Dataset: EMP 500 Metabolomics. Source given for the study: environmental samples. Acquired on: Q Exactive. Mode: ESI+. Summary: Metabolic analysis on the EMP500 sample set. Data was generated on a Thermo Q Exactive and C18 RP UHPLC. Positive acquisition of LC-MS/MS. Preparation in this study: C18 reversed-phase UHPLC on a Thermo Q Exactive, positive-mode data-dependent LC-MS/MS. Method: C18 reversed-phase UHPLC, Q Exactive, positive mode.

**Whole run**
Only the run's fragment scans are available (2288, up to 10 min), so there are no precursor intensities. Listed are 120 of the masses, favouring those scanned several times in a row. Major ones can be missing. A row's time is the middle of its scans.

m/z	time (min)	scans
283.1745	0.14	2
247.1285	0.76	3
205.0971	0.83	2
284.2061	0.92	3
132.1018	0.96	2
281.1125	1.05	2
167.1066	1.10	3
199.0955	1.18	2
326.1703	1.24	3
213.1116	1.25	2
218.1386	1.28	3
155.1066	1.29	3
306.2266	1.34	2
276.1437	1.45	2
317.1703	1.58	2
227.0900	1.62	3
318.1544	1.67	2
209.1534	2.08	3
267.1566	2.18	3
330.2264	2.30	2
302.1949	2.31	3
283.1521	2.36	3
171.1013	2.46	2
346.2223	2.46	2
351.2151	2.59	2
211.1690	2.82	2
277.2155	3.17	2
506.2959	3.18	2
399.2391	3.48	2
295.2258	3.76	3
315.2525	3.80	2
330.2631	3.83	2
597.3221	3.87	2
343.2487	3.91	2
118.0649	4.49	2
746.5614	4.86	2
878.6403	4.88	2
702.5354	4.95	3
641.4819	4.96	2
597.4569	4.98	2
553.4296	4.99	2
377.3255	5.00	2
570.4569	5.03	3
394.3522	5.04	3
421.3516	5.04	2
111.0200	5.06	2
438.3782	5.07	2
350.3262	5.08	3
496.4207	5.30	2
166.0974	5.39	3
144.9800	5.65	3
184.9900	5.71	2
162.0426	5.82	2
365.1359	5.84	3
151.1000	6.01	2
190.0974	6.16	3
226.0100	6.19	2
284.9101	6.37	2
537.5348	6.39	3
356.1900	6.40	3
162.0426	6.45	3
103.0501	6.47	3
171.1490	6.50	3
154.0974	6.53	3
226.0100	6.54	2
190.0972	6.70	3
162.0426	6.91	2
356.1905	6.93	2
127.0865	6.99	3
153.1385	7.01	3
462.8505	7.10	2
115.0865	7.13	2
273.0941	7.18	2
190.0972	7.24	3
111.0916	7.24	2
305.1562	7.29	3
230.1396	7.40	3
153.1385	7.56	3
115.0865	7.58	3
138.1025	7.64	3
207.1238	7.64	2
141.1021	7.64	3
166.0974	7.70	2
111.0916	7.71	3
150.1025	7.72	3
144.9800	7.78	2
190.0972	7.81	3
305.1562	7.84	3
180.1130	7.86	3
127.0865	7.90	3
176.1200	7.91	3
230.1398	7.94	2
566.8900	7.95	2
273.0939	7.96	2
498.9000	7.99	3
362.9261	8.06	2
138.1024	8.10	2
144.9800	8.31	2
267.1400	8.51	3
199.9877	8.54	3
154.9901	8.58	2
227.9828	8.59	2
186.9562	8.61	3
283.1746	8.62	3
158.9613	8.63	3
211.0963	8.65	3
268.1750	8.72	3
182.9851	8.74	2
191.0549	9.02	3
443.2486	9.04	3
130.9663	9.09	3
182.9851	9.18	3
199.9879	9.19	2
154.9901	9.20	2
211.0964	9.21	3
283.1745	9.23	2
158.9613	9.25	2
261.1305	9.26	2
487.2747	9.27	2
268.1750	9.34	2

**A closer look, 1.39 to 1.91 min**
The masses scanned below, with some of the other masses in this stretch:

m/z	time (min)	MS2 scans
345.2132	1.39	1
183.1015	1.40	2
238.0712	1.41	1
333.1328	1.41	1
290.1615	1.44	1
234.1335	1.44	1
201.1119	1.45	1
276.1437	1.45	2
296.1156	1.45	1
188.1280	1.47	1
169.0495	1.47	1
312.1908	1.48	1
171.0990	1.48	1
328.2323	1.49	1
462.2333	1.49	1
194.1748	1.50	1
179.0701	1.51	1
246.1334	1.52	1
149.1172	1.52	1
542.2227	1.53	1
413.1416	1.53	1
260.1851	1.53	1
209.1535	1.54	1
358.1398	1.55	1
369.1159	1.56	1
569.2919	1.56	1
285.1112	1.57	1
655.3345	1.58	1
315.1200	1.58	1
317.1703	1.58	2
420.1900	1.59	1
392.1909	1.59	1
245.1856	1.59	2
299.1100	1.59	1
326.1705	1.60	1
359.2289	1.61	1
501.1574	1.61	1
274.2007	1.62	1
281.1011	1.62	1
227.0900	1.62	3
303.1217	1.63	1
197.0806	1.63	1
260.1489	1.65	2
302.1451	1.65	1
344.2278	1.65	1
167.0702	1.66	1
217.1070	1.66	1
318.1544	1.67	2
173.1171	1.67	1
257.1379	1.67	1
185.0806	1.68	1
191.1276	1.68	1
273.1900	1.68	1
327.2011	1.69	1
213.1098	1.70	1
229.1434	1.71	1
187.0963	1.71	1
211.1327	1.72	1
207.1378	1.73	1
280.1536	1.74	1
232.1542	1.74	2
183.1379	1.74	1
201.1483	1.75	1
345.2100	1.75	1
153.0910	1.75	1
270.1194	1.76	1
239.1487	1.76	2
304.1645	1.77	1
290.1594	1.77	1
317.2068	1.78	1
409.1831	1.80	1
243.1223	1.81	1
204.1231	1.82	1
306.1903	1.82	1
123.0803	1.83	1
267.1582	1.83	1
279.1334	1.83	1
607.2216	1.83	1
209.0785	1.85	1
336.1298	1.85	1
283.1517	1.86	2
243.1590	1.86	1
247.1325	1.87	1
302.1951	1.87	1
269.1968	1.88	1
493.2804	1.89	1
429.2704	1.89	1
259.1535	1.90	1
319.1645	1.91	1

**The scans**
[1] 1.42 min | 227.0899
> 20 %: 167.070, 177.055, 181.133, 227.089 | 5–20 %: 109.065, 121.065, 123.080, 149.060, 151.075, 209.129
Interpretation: Small ions: 123.080 C8H11O+, 121.065 C8H9O+, 109.065 C7H9O+.

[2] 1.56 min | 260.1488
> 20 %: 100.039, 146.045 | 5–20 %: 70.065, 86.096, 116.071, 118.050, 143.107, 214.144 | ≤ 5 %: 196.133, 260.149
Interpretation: Likely formula C12H21NO5 ([M+H]+, ion C12H22NO5+).
Fragment ions: m/z 70.065 C4H8N+ | m/z 86.096 C5H12N+ | m/z 100.039 C4H6NO2+ | m/z 116.071 C5H10NO2+ | m/z 118.050 C4H8NO3+ | m/z 143.107 C8H15O2+ | m/z 146.045 C5H8NO4+ | m/z 196.133 C11H18NO2+ | m/z 214.144 C11H20NO3+ | m/z 260.149 C12H22NO5+ (precursor)

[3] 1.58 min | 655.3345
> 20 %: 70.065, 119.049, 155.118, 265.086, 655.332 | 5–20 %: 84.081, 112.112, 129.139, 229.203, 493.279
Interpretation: Small ions: 155.118 C8H15N2O+, 129.139 C7H17N2+, 112.112 C7H14N+, 84.081 C5H10N+, 70.065 C4H8N+. Commonly read as 70.065 (proline immonium), though other structures fit.

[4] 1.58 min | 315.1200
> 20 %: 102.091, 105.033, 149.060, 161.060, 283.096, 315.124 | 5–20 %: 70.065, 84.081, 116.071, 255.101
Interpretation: Small ions: 116.071 C5H10NO2+, 102.091 C5H12NO+, 84.081 C5H10N+, 70.065 C4H8N+. Commonly read as 70.065 (proline immonium), though other structures fit.

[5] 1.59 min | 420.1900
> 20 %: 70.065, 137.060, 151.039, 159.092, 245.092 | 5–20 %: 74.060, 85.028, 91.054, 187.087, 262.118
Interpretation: Small ions: 159.092 C10H11N2+, 91.054 C7H7+, 85.028 C4H5O2+, 74.060 C3H8NO+, 70.065 C4H8N+. Commonly read as 159.092 (tryptophan immonium), 91.054 (benzyl or tropylium), 70.065 (proline immonium), though other structures fit.

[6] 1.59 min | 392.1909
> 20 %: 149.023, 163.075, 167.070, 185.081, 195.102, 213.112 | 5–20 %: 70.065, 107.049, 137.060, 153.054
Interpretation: Composition C17H30NO9+; not identified further.
Fragment ions: m/z 107.049 C7H7O+ | m/z 137.060 C8H9O2+ | m/z 149.023 C8H5O3+ | m/z 153.054 C8H9O3+ | m/z 163.075 C10H11O2+ | m/z 167.070 C9H11O3+ | m/z 185.081 C9H13O4+ | m/z 195.102 C11H15O3+ | m/z 213.112 C11H17O4+

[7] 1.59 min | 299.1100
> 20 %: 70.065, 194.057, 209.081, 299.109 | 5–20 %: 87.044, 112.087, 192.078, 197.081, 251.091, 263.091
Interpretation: Small ions: 112.087 C5H10N3+, 87.044 C4H7O2+, 70.065 C4H8N+. Commonly read as 70.065 (proline immonium), though other structures fit. Formula candidates: C8H20N4O6P+, score 0.22.

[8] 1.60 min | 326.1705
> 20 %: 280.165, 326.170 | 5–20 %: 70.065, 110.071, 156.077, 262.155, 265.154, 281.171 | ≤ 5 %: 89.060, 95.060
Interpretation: Likely formula C15H23N3O5 ([M+H]+, ion C15H24N3O5+). Likely class: Carboxylic acids and derivatives.
Fragment ions: m/z 70.065 C4H8N+ | m/z 89.060 C4H9O2+ | m/z 95.060 C5H7N2+ | m/z 110.071 C5H8N3+ | m/z 156.077 C6H10N3O2+ | m/z 262.155 C14H20N3O2+ | m/z 265.154 C14H21N2O3+ | m/z 280.165 C14H22N3O3+ | m/z 326.170 C15H24N3O5+ (precursor)
Possible structures for C15H23N3O5 [M+H]+ (probability): O=C(O)CCCCCCCC(=O)NC(Cc1cnc[nH]1)C(=O)O (in silico) (0.20) | other (0.80)

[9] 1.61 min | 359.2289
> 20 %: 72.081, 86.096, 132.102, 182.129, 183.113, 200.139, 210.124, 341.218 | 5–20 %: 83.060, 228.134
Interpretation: Tentatively Gln-Val-Leu, CC(C)CC(NC(=O)C(NC(=O)C(N)CCC(N)=O)C(C)C)C(=O)O or a related isomer (C16H30N4O5, [M+H]+).
Fragment ions: m/z 72.081 C4H10N+ | m/z 83.060 C4H7N2+ | m/z 86.096 C5H12N+ | m/z 132.102 C6H14NO2+ | m/z 182.129 C9H16N3O+ | m/z 183.113 C9H15N2O2+ | m/z 200.139 C9H18N3O2+ | m/z 210.124 C10H16N3O2+ | m/z 228.134 C10H18N3O3+ | m/z 341.218 C16H29N4O4+
Possible structures for C16H30N4O5 [M+H]+ (probability): Gln-Val-Leu, CC(C)CC(NC(=O)C(NC(=O)C(N)CCC(N)=O)C(C)C)C(=O)O (0.33) | Gln-Val-Ile, CCC(C)C(NC(=O)C(NC(=O)C(N)CCC(N)=O)C(C)C)C(=O)O (0.12) | other (0.55)

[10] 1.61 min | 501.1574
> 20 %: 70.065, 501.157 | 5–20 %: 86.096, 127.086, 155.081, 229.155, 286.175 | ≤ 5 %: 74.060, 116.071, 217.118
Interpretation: Small ions: 155.081 C7H11N2O2+, 127.086 C6H11N2O+, 116.071 C5H10NO2+, 86.096 C5H12N+, 74.060 C3H8NO+, 70.065 C4H8N+. Commonly read as 86.096 (leucine or isoleucine immonium), 70.065 (proline immonium), though other structures fit.

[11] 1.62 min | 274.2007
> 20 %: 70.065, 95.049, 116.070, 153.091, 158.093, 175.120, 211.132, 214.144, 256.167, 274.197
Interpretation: Ion formula probably C14H28NO4+. This scan alone may not settle the call.
Fragment ions: m/z 70.065 C4H8N+ | m/z 95.049 C6H7O+ | m/z 116.070 C5H10NO2+ | m/z 211.132 C12H19O3+ | m/z 214.144 C11H20NO3+

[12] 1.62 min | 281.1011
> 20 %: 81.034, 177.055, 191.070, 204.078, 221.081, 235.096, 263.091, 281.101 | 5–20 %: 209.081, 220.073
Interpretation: The ion is best explained as C14H17O6+.
Fragment ions: m/z 81.034 C5H5O+ | m/z 177.055 C10H9O3+ | m/z 191.070 C11H11O3+ | m/z 204.078 C12H12O3+• | m/z 209.081 C11H13O4+ | m/z 220.073 C12H12O4+• | m/z 221.081 C12H13O4+ | m/z 235.096 C13H15O4+ | m/z 263.091 C14H15O5+ | m/z 281.101 C14H17O6+ (precursor)

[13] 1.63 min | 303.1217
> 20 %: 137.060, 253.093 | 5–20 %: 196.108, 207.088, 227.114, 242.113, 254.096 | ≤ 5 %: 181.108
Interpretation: Ion formula probably C17H19O5+.
Fragment ions: m/z 137.060 C8H9O2+

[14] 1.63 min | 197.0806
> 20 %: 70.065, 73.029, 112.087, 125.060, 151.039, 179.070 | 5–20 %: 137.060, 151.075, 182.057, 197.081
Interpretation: Mass differences fit H2O to 179.070, C2H6O to 151.039. Small ions: 125.060 C7H9O2+, 73.029 C3H5O2+.

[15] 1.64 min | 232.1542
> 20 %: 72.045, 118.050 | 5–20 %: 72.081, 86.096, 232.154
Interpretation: Composition C11H22NO4+; not identified further.
Fragment ions: m/z 72.045 C3H6NO+ | m/z 72.081 C4H10N+ | m/z 86.096 C5H12N+ | m/z 118.050 C4H8NO3+ | m/z 232.154 C11H22NO4+ (precursor)

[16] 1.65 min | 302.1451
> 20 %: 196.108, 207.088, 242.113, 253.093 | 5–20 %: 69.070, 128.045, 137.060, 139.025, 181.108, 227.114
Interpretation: Mass differences fit C2H5NO2 to 227.114. Small ions: 69.070 C5H9+.

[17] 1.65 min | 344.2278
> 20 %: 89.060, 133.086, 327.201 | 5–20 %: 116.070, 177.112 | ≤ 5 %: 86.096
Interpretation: Best structure, with high confidence: heptaethylene glycol, OCCOCCOCCOCCOCCOCCOCCO (C14H30O8, [M+NH4]+). Likely class: Organooxygen compounds.
Fragment ions: m/z 89.060 C4H9O2+ (piece *CCOCCO) | m/z 133.086 C6H13O3+ (piece *CCOCCOCCO) | m/z 177.112 C8H17O4+ (piece *CCOCCOCCOCCO) | m/z 327.201 C14H31O8+
Possible structures for C14H30O8 [M+NH4]+ (probability): heptaethylene glycol, OCCOCCOCCOCCOCCOCCOCCO (0.96) | other (0.04)

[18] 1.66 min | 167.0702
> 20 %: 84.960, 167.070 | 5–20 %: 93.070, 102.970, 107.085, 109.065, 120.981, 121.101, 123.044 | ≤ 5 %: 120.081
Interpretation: Composition C9H11O3+; not identified further.

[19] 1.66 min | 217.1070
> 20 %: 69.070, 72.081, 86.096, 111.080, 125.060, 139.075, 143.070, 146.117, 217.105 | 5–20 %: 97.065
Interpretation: Small ions: 143.070 C7H11O3+, 125.060 C7H9O2+, 111.080 C7H11O+, 97.065 C6H9O+, 86.096 C5H12N+, 72.081 C4H10N+, 69.070 C5H9+. Commonly read as 86.096 (leucine or isoleucine immonium), though other structures fit.

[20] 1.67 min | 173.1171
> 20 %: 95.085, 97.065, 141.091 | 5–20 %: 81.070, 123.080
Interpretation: Composition C9H17O3+; not identified further.
Fragment ions: m/z 81.070 C6H9+ | m/z 95.085 C7H11+ | m/z 97.065 C6H9O+ | m/z 123.080 C8H11O+ | m/z 141.091 C8H13O2+

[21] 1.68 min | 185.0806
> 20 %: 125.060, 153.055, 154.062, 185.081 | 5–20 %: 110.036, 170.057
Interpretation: C9H12O4, seen as [M+H]+. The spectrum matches 3,4,5-Trimethoxyphenol, c1c(O)cc(OC)c(OC)c1OC (MSI level 2).
Fragment ions: m/z 125.060 C7H9O2+ | m/z 153.055 C8H9O3+ | m/z 154.062 C8H10O3+• | m/z 185.081 C9H13O4+ (precursor)

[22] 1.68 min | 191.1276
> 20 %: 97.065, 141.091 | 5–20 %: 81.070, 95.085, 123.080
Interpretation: Likely formula C9H18O4 ([M+H]+, ion C9H19O4+).
Fragment ions: m/z 81.070 C6H9+ | m/z 95.085 C7H11+ | m/z 97.065 C6H9O+ | m/z 123.080 C8H11O+ | m/z 141.091 C8H13O2+
Possible structures for C9H18O4 [M+H]+ (probability): 2-(methoxymethyl)-4,6-dimethyloxane-3,5-diol, COCC1OC(C)C(O)C(C)C1O (0.04) | methyl (6S)-6,8-dihydroxyoctanoate, COC(=O)CCCCC(O)CCO (0.04) | 2-(methoxymethyl)-5,6-dimethyloxane-3,4-diol, COCC1OC(C)C(C)C(O)C1O (0.04) | other (0.88)

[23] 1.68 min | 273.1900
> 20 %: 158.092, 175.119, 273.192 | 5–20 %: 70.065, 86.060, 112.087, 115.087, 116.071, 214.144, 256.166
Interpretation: Small ions: 70.065 C4H8N+. Commonly read as 70.065 (proline immonium), though other structures fit.

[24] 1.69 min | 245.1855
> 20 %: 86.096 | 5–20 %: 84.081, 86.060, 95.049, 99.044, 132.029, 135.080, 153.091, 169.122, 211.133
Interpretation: Likely formula C12H24N2O3 ([M+H]+, ion C12H25N2O3+). Likely class: Carboxylic acids and derivatives.
Fragment ions: m/z 84.081 C5H10N+ | m/z 86.060 C4H8NO+ | m/z 86.096 C5H12N+ | m/z 95.049 C6H7O+ | m/z 99.044 C5H7O2+ | m/z 135.080 C9H11O+ | m/z 153.091 C9H13O2+ | m/z 169.122 C10H17O2+
Possible structures for C12H24N2O3 [M+H]+ (probability): H-Leu-Ile-OH, CCC(C)C(NC(=O)C(N)CC(C)C)C(=O)O (0.05) | Isoleucylisoleucine, CCC(C)C(N)C(=O)NC(C(=O)O)C(C)CC (0.05) | Leucylleucine, CC(C)CC(N)C(=O)NC(CC(C)C)C(=O)O (0.04) | other (0.86)

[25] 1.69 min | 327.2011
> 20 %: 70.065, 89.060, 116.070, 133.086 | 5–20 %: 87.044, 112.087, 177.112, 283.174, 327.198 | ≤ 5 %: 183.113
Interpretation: Small ions: 133.086 C6H13O3+, 116.070 C5H10NO2+, 112.087 C5H10N3+, 89.060 C4H9O2+, 87.044 C4H7O2+, 70.065 C4H8N+. Commonly read as 133.086 (polyethylene glycol unit), 89.060 (polyethylene glycol unit), 70.065 (proline immonium), though other structures fit.

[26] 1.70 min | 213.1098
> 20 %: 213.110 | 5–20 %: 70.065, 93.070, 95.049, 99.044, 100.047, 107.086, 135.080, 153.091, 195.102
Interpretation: Appears at about the same time as scan 22, and the two masses fit one molecule, C9H18O4, as [M+H]+ there and [M+Na]+ here. From this scan alone: Small ions: 70.065 C4H8N+. Commonly read as 70.065 (proline immonium), though other structures fit.

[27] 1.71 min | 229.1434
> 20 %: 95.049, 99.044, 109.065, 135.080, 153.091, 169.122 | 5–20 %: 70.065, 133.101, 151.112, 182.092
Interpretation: Ion C12H21O4+; neutral C12H20O4, RDBE 3; structure open.
Fragment ions: m/z 95.049 C6H7O+ | m/z 99.044 C5H7O2+ | m/z 109.065 C7H9O+ | m/z 133.101 C10H13+ | m/z 135.080 C9H11O+ | m/z 151.112 C10H15O+ | m/z 153.091 C9H13O2+ | m/z 169.122 C10H17O2+

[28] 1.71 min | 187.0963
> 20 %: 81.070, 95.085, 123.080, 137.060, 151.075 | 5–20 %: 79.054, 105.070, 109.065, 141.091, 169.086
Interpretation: Likely formula C9H14O4 ([M+H]+, ion C9H15O4+).
Fragment ions: m/z 79.054 C6H7+ | m/z 81.070 C6H9+ | m/z 95.085 C7H11+ | m/z 105.070 C8H9+ | m/z 109.065 C7H9O+ | m/z 123.080 C8H11O+ | m/z 137.060 C8H9O2+ | m/z 141.091 C8H13O2+ | m/z 151.075 C9H11O2+ | m/z 169.086 C9H13O3+

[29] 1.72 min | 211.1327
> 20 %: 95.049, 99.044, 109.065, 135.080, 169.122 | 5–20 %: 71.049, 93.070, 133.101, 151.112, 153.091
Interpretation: Composition C12H19O3+; not identified further.
Fragment ions: m/z 71.049 C4H7O+ | m/z 93.070 C7H9+ | m/z 95.049 C6H7O+ | m/z 99.044 C5H7O2+ | m/z 109.065 C7H9O+ | m/z 133.101 C10H13+ | m/z 135.080 C9H11O+ | m/z 151.112 C10H15O+ | m/z 153.091 C9H13O2+ | m/z 169.122 C10H17O2+

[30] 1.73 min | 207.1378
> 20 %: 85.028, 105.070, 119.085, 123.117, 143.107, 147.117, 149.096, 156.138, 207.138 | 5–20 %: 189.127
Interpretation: Composition C13H19O2+; not identified further.
Fragment ions: m/z 85.028 C4H5O2+ | m/z 105.070 C8H9+ | m/z 119.085 C9H11+ | m/z 123.117 C9H15+ | m/z 143.107 C8H15O2+ | m/z 147.117 C11H15+ | m/z 149.096 C10H13O+ | m/z 189.127 C13H17O+ | m/z 207.138 C13H19O2+ (precursor)

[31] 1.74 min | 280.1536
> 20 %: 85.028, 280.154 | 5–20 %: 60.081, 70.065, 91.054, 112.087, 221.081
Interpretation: C15H22NO4, seen as [M]+. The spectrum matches Phenylacetyl-carnitine, c1ccc(CC(=O)OC(CC(=O)O)C[N+](C)(C)C)cc1 (MSI level 2).
Fragment ions: m/z 60.081 C3H10N+ protonated trimethylamine | m/z 85.028 C4H5O2+ acylcarnitine marker | m/z 91.054 C7H7+ benzyl/tropylium | m/z 221.081 C12H13O4+ (piece *CC(CC(=O)O)OC(=O)Cc1ccccc1) | m/z 280.154 C15H22NO4+ (precursor)

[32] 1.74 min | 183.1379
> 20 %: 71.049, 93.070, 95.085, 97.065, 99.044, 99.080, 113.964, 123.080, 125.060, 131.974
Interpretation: Likely formula C11H18O2 ([M+H]+, ion C11H19O2+).
Fragment ions: m/z 71.049 C4H7O+ | m/z 93.070 C7H9+ | m/z 95.085 C7H11+ | m/z 97.065 C6H9O+ | m/z 99.044 C5H7O2+ | m/z 99.080 C6H11O+ | m/z 123.080 C8H11O+ | m/z 125.060 C7H9O2+

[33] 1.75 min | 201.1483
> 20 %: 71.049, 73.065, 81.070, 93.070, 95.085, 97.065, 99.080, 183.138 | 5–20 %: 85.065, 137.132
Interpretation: Likely formula C11H20O3 ([M+H]+, ion C11H21O3+).
Fragment ions: m/z 71.049 C4H7O+ | m/z 73.065 C4H9O+ | m/z 81.070 C6H9+ | m/z 85.065 C5H9O+ | m/z 93.070 C7H9+ | m/z 95.085 C7H11+ | m/z 97.065 C6H9O+ | m/z 99.080 C6H11O+ | m/z 137.132 C10H17+ | m/z 183.138 C11H19O2+

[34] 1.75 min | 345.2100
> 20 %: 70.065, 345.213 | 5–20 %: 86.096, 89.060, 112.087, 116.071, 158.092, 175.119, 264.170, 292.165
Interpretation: Small ions: 116.071 C5H10NO2+, 112.087 C5H10N3+, 89.060 C4H9O2+, 86.096 C5H12N+, 70.065 C4H8N+. Commonly read as 89.060 (polyethylene glycol unit), 86.096 (leucine or isoleucine immonium), 70.065 (proline immonium), though other structures fit.

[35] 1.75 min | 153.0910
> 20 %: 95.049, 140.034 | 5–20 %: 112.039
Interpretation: Composition C9H13O2+; not identified further.
Fragment ions: m/z 95.049 C6H7O+

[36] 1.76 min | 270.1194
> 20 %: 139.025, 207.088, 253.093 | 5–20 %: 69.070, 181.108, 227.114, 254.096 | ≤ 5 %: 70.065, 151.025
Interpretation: Likely formula C10H15N5O4 ([M+H]+, ion C10H16N5O4+). Likely class: Carboxylic acids and derivatives.
Fragment ions: m/z 69.070 C5H9+ | m/z 70.065 C4H8N+ | m/z 139.025 C4H3N4O2+ | m/z 151.025 C5H3N4O2+ | m/z 181.108 C8H13N4O+ | m/z 207.088 C9H11N4O2+ | m/z 227.114 C9H15N4O3+ | m/z 253.093 C10H13N4O4+

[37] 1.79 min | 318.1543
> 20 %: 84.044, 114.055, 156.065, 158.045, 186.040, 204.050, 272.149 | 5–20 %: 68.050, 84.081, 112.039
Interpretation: Likely formula C14H23NO7 ([M+H]+, ion C14H24NO7+). Likely class: Carboxylic acids and derivatives.
Fragment ions: m/z 68.050 C4H6N+ | m/z 84.044 C4H6NO+ | m/z 84.081 C5H10N+ | m/z 112.039 C5H6NO2+ | m/z 114.055 C5H8NO2+ | m/z 156.065 C7H10NO3+ | m/z 158.045 C6H8NO4+ | m/z 186.040 C7H8NO5+ | m/z 204.050 C7H10NO6+ | m/z 272.149 C13H22NO5+

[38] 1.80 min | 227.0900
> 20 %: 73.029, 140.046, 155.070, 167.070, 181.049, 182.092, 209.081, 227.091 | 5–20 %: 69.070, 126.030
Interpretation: Likely formula C11H14O5 ([M+H]+, ion C11H15O5+). Likely class: Organooxygen compounds.
Fragment ions: m/z 69.070 C5H9+ | m/z 73.029 C3H5O2+ | m/z 140.046 C7H8O3+• | m/z 155.070 C8H11O3+ | m/z 167.070 C9H11O3+ | m/z 181.049 C9H9O4+ | m/z 209.081 C11H13O4+ | m/z 227.091 C11H15O5+ (precursor)
Possible structures for C11H14O5 [M+H]+ (probability): COc1cc(C(=O)CCO)cc(OC)c1O (0.44) | COc1cc(C(=O)CCO)cc(CO)c1O (0.03) | other (0.53)

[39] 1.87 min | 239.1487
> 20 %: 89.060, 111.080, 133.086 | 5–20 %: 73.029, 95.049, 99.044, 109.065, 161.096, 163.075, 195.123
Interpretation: [M+H]+ of C10H22O6, probably pentaethylene glycol, OCCOCCOCCOCCOCCO.
Fragment ions: m/z 73.029 C3H5O2+ | m/z 89.060 C4H9O2+ (piece *CCOCCO) | m/z 95.049 C6H7O+ | m/z 99.044 C5H7O2+ | m/z 109.065 C7H9O+ | m/z 111.080 C7H11O+ | m/z 133.086 C6H13O3+ (piece *CCOCCOCCO) | m/z 195.123 C8H19O5+
Possible structures for C10H22O6 [M+H]+ (probability): pentaethylene glycol, OCCOCCOCCOCCOCCO (0.76) | other (0.24)

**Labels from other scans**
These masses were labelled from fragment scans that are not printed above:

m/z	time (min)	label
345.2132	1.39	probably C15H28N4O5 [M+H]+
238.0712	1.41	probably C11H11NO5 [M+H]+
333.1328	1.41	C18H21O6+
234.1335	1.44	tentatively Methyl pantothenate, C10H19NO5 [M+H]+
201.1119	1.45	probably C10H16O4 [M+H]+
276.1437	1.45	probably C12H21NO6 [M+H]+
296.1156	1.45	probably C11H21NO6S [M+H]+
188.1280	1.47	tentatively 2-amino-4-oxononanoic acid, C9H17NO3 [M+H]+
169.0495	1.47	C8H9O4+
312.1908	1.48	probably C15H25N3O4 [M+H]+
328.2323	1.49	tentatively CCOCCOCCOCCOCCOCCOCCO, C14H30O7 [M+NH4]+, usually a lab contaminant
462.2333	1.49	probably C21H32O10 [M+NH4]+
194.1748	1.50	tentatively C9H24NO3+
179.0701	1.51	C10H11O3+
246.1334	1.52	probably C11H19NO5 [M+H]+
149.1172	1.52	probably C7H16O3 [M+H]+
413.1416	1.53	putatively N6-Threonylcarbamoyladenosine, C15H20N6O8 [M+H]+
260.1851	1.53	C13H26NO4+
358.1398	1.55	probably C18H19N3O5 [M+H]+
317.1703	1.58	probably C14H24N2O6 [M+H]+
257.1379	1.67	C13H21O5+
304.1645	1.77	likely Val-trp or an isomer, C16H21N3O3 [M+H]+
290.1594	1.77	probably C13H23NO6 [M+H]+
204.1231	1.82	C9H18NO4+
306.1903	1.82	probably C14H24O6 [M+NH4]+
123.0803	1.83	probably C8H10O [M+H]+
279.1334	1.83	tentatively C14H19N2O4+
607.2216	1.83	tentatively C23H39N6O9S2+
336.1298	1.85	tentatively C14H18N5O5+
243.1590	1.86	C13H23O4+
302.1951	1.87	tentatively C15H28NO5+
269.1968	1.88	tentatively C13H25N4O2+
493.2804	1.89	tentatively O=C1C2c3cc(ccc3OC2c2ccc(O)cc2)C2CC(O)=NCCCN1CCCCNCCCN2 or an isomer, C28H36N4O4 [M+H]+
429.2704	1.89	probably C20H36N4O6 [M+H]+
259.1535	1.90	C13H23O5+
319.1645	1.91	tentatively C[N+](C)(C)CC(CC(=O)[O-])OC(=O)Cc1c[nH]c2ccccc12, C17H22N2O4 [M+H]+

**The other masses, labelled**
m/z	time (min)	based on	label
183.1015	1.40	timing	probably [M+H-H2O]+ of the molecule that gives 201.1119 (C10H16O4)
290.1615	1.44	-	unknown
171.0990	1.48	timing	probably [M+Na]+ of the molecule that gives 149.1172 (C7H16O3)
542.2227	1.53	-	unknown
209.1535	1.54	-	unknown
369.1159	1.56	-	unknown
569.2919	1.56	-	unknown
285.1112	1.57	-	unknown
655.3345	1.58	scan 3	unknown
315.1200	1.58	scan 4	unknown
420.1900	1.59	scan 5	unknown
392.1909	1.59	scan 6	C17H30NO9+
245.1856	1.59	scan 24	probably C12H24N2O3 [M+H]+
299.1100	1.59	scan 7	unknown
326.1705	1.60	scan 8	probably C15H23N3O5 [M+H]+
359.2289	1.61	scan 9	tentatively Gln-Val-Leu or an isomer, C16H30N4O5 [M+H]+
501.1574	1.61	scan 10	unknown
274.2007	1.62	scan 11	tentatively C14H28NO4+
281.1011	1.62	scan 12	C14H17O6+
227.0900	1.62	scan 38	probably C11H14O5 [M+H]+
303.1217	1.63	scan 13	tentatively C17H19O5+
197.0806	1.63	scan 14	unknown
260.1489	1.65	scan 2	probably C12H21NO5 [M+H]+
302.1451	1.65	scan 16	unknown
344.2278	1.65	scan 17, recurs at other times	heptaethylene glycol, C14H30O8 [M+NH4]+, usually a lab contaminant (perhaps background, or a peak's tail)
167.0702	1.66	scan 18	probably C9H11O3+
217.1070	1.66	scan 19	unknown
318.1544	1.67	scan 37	probably C14H23NO7 [M+H]+
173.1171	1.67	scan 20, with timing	probably [M+H-H2O]+ of the molecule that gives 191.1276 (C9H18O4)
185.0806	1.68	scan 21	putatively 3,4,5-Trimethoxyphenol, C9H12O4 [M+H]+
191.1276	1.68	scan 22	probably C9H18O4 [M+H]+
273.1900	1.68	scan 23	unknown
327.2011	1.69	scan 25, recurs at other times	unknown (perhaps background, or a peak's tail)
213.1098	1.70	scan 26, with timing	probably [M+Na]+ of the molecule that gives 191.1276 (C9H18O4)
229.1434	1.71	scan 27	C12H21O4+
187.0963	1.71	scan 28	probably C9H14O4 [M+H]+
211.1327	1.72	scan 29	C12H19O3+
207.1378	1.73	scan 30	C13H19O2+
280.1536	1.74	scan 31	putatively Phenylacetyl-carnitine, C15H22NO4 [M]+
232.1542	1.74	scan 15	C11H22NO4+
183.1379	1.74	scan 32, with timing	probably [M+H-H2O]+ of the molecule that gives 201.1483 (C11H20O3)
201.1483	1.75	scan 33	probably C11H20O3 [M+H]+
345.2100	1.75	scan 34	unknown
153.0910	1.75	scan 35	C9H13O2+
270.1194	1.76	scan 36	probably C10H15N5O4 [M+H]+
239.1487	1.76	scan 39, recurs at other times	likely pentaethylene glycol, C10H22O6 [M+H]+, usually a lab contaminant (perhaps background, or a peak's tail)
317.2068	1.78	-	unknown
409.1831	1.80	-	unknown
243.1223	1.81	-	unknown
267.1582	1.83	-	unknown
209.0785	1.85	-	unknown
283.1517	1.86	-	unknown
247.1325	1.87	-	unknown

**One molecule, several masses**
- At 1.45 min, 2 masses probably come from one molecule, C10H16O4: 201.1119 [M+H]+ and 183.1015 [M+H-H2O]+.
- At 1.52 min, 2 masses probably come from one molecule, C7H16O3: 149.1172 [M+H]+ and 171.0990 [M+Na]+.
- At 1.68 min, 3 masses probably come from one molecule, C9H18O4: 191.1276 [M+H]+, 213.1098 [M+Na]+ and 173.1171 [M+H-H2O]+.
- At 1.75 min, 2 masses probably come from one molecule, C11H20O3: 201.1483 [M+H]+ and 183.1379 [M+H-H2O]+.